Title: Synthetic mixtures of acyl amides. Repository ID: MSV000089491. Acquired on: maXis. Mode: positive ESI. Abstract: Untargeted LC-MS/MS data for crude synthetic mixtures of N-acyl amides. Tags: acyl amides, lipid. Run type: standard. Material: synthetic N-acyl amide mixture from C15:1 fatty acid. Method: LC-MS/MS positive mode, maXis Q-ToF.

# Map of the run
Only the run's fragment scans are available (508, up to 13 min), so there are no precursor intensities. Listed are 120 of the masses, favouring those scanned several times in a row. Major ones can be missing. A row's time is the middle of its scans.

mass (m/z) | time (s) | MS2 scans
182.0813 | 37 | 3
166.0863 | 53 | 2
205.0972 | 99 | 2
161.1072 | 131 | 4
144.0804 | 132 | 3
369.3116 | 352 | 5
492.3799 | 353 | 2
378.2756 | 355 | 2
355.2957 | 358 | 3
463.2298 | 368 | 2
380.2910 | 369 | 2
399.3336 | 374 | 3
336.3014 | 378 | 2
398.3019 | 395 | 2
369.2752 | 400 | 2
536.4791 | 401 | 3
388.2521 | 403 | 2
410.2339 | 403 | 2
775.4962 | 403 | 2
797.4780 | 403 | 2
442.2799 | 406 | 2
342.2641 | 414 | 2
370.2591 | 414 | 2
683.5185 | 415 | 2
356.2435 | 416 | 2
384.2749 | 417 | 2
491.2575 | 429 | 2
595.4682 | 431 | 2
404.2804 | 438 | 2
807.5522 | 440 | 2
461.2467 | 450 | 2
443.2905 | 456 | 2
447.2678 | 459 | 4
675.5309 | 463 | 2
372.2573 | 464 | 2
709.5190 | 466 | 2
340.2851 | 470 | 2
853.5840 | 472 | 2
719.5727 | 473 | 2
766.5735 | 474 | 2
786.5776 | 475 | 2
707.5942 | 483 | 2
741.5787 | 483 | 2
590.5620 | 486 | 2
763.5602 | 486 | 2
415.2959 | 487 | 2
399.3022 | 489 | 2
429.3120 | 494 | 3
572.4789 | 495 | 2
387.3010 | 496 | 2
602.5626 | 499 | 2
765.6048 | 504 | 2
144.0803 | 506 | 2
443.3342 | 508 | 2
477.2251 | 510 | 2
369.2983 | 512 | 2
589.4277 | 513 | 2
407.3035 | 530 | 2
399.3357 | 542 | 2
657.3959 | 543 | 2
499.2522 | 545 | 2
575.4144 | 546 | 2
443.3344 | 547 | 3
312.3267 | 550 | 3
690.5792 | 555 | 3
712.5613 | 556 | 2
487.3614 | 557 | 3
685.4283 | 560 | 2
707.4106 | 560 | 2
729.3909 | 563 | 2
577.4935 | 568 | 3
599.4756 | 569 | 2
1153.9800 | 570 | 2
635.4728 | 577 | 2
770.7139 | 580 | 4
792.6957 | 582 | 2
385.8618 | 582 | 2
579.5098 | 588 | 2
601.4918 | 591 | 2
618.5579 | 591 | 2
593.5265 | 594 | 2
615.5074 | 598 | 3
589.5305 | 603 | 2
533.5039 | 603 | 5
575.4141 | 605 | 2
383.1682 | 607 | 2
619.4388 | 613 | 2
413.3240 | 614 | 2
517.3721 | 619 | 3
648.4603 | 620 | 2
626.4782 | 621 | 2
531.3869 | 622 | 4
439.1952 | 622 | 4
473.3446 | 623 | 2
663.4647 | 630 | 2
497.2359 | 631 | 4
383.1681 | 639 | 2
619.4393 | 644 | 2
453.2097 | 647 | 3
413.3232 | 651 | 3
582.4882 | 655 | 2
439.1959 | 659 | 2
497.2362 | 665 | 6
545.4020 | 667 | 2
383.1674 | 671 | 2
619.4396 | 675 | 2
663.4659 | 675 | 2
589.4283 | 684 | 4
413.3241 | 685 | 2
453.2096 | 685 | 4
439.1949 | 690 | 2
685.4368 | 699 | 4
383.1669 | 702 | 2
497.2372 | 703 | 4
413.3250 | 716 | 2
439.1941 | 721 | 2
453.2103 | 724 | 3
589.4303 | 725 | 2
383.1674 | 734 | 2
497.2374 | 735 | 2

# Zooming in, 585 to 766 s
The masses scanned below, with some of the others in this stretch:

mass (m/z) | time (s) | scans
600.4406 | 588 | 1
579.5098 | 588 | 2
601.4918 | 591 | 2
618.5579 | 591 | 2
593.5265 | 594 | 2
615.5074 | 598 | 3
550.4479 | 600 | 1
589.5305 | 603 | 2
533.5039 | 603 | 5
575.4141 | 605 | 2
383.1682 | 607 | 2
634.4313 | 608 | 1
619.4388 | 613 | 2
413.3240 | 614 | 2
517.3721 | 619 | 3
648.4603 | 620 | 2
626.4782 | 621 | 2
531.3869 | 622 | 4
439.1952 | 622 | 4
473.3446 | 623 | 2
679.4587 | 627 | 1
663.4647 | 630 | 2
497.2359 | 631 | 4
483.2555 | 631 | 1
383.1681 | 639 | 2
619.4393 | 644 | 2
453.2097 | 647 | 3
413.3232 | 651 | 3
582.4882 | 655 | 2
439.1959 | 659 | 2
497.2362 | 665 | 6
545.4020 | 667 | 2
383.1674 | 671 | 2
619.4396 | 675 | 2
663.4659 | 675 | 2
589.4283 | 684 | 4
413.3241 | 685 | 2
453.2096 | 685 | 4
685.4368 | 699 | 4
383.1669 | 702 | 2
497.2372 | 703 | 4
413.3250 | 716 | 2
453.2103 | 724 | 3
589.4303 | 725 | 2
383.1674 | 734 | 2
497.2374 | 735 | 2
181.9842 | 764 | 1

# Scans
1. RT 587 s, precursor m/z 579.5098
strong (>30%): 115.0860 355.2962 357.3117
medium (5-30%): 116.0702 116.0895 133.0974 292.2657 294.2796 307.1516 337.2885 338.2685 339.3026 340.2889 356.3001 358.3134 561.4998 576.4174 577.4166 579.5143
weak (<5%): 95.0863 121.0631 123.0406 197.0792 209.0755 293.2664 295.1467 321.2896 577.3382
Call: Tentative composition C35H67N2O4+.

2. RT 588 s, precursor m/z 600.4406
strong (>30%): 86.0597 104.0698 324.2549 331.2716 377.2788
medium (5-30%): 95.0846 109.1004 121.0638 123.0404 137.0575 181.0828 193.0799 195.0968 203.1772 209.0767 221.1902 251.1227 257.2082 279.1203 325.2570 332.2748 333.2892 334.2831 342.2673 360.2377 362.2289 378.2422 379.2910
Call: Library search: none. No confident formula. Low-mass fragments fit 109.1004 C8H13+, 86.0597 C4H8NO+.

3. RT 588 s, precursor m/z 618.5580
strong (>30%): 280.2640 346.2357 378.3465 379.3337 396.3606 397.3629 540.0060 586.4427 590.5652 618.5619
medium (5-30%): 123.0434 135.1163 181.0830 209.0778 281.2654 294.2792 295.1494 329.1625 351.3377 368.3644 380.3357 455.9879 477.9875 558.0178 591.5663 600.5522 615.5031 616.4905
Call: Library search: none. No confident formula. Low-mass fragments fit 135.1163 C10H15+.

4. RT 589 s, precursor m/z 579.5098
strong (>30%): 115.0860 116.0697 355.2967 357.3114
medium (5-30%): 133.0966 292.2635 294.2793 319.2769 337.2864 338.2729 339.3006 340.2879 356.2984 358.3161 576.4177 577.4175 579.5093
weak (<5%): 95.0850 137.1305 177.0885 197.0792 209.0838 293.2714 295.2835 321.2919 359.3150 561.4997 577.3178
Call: Tentative composition C35H67N2O4+. Class: Carboxylic acids and derivatives.
Annotated peaks: 115.0860 C5H11N2O+ | 116.0697 C5H10NO2+ | 133.0966 C5H13N2O2+ | 292.2635 C19H34NO+ | 294.2793 C19H36NO+ | 339.3006 C20H39N2O2+ | 357.3114 C20H41N2O3+ | 579.5093 precursor

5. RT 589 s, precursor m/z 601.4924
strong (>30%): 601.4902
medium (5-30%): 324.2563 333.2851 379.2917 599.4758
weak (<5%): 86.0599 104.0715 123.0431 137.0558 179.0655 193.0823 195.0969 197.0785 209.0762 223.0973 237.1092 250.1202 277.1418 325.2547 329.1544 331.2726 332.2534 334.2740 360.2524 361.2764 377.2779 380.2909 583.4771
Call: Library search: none. No confident formula. Low-mass fragments fit 86.0599 C4H8NO+.

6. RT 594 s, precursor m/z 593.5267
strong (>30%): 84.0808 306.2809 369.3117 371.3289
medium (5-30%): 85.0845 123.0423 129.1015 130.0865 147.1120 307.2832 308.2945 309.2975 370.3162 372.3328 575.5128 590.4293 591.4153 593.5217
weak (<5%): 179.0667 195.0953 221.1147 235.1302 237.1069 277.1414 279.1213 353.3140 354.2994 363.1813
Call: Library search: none. No confident formula. Low-mass fragments fit 147.1120 C6H15N2O2+, 130.0865 C6H12NO2+, 129.1015 C6H13N2O+, 84.0808 C5H10N+.

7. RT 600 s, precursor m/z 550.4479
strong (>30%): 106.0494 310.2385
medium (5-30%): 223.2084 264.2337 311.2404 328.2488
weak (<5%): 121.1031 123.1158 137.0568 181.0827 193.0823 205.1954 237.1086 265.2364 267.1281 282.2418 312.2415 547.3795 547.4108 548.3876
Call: Tentative composition C33H60NO5+.

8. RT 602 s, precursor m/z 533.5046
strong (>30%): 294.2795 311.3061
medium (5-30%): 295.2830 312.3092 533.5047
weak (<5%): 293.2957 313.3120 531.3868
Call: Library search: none. Ranked ion formulas (unconfirmed): C34H65N2O2+, score 0.83. If C34H65N2O2+: assigned product ions: 311.3061 C19H39N2O+, 294.2795 C19H36NO+.

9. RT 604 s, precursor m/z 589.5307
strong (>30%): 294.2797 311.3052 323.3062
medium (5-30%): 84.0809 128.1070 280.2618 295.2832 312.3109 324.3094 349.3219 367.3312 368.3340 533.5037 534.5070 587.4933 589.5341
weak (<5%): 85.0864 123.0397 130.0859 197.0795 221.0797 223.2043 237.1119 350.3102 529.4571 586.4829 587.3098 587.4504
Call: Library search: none. No confident formula. Low-mass fragments fit 128.1070 C7H14NO+, 84.0809 C5H10N+.

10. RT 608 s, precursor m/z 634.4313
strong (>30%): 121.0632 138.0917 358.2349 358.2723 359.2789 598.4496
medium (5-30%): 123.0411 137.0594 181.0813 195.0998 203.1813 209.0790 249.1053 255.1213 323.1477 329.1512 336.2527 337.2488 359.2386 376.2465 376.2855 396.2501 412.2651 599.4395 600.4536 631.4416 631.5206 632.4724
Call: Tentative composition C36H60NO8+.
Annotated peaks: 137.0594 C8H9O2+ | 138.0917 C8H12NO+ | 255.1213 C13H19O5+ | 323.1477 C17H23O6+ | 336.2527 C20H34NO3+ | 358.2723 C23H36NO2+ | 359.2789 C20H39O5+ | 376.2465 C22H34NO4+ | 396.2501 C22H36O6+•

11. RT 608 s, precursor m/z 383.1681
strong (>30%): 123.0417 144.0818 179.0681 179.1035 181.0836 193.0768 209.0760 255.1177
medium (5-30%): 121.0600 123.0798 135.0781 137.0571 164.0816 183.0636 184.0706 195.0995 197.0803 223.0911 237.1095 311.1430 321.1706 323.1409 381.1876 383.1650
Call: Tentative composition C17H28NaO8+. A better scan would help confirm this.

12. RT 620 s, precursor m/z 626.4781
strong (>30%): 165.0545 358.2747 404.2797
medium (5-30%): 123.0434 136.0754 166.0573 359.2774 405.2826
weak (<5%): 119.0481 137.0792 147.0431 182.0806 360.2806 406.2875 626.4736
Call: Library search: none. No confident formula. Low-mass fragments fit 136.0754 C8H10NO+.

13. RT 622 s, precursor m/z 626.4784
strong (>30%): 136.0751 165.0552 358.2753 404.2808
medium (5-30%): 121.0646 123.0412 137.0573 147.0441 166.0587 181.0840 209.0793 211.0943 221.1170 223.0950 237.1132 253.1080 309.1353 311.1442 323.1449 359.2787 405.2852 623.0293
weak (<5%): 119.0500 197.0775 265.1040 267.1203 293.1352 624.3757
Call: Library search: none. No confident formula. Low-mass fragments fit 136.0751 C8H10NO+, 121.0646 C8H9O+.

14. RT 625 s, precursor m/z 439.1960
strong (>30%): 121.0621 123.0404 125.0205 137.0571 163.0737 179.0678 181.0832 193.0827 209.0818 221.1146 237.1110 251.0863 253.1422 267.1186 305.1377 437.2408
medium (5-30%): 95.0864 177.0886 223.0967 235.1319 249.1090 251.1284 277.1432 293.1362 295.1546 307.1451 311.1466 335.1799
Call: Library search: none. No confident formula. Precursor loses C6H10O4 to 293.1362, C6H10O5 to 277.1432.

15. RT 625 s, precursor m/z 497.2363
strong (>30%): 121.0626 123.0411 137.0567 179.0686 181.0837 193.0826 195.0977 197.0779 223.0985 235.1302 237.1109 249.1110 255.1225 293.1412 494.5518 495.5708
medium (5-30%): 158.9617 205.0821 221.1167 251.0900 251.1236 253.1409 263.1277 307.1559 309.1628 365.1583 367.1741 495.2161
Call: Ion C23H38NaO10+, likely [M+Na]+ of C23H38O10; structure open. A better scan would help confirm this.
Annotated peaks: 121.0626 C6H10NaO+ | 137.0567 C6H10NaO2+ | 181.0837 C8H14NaO3+ | 193.0826 C9H14NaO3+ | 197.0779 C8H14NaO4+ | 221.1167 C13H17O3+ | 235.1302 C12H20NaO3+ | 237.1109 C13H17O4+ | 249.1110 C14H17O4+ | 251.0900 C13H15O5+ | 253.1409 C12H22NaO4+ | 255.1225 C13H19O5+ | 263.1277 C15H19O4+ | 367.1741 C19H27O7+

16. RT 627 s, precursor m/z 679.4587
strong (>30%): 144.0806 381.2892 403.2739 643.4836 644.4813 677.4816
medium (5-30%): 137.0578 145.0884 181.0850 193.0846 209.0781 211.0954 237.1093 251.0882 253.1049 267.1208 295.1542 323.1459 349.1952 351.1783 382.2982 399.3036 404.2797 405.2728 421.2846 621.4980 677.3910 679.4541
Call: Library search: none. No confident formula. Low-mass fragments fit 144.0806 C10H10N+.

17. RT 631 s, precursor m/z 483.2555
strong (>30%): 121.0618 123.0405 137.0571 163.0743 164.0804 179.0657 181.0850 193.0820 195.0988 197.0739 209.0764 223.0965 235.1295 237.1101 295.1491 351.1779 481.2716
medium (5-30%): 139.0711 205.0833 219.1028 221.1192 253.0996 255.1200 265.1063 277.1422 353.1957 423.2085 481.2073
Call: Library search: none. No confident formula.

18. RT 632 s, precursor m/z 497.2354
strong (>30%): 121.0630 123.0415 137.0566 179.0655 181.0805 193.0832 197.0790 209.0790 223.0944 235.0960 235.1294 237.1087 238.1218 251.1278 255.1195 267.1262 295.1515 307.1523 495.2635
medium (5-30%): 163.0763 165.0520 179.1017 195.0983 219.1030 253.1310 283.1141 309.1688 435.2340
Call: Ion C23H38NaO10+, likely [M+Na]+ of C23H38O10; structure open. A better scan would help confirm this.
Annotated peaks: 121.0630 C6H10NaO+ | 137.0566 C6H10NaO2+ | 165.0520 C7H10NaO3+ | 193.0832 C9H14NaO3+ | 195.0983 C9H16NaO3+ | 197.0790 C8H14NaO4+ | 209.0790 C9H14NaO4+ | 223.0944 C10H16NaO4+ | 235.0960 C13H15O4+ | 235.1294 C12H20NaO3+ | 237.1087 C11H18NaO4+ | 251.1278 C14H19O4+ | 255.1195 C11H20NaO5+ | 283.1141 C12H20NaO6+ | 295.1515 C14H24NaO5+ | 309.1688 C17H25O5+ (C6H13NaO5 lost) | 435.2340 C22H36NaO7+ (CH2O3 lost)

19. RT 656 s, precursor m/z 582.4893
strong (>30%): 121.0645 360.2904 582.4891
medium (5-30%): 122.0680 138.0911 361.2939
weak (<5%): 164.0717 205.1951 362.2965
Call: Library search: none. No confident formula. Low-mass fragments fit 138.0911 C8H12NO+, 121.0645 C8H9O+.

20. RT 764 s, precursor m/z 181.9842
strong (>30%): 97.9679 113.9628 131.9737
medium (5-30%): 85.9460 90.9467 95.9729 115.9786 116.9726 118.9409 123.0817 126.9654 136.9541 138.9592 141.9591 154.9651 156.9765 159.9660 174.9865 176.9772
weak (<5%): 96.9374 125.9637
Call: Reads as inorganic or metal-containing ion.

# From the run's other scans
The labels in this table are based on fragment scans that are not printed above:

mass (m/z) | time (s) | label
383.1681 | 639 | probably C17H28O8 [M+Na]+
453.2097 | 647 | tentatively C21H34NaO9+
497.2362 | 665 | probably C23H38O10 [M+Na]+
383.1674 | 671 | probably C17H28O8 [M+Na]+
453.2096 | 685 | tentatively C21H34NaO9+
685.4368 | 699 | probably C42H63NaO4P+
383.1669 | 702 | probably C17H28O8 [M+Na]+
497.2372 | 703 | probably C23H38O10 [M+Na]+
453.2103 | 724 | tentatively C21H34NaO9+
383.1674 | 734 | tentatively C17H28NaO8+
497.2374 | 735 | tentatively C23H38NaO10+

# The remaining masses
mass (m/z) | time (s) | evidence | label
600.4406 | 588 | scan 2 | unknown
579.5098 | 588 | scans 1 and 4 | tentatively C35H67N2O4+
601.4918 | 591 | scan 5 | unknown
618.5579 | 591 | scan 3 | unknown
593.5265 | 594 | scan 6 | unknown
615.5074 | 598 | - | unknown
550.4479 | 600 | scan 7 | tentatively C33H60NO5+
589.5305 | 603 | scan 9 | unknown
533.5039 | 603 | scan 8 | unknown
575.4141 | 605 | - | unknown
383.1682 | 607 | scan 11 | tentatively C17H28NaO8+
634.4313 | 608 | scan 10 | tentatively C36H60NO8+
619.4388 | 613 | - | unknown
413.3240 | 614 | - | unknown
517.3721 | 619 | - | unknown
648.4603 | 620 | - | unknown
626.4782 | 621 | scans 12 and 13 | unknown
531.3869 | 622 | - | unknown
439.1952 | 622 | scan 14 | unknown
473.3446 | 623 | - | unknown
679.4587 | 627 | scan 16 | unknown
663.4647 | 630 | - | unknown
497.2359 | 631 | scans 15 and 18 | probably C23H38O10 [M+Na]+
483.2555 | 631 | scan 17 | unknown
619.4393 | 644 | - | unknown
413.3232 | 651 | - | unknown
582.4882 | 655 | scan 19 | unknown
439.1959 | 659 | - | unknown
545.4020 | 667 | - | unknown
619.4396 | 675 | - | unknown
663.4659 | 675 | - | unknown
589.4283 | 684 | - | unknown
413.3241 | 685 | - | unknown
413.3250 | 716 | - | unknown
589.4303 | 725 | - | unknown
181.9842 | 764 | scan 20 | probably an inorganic or metal-containing ion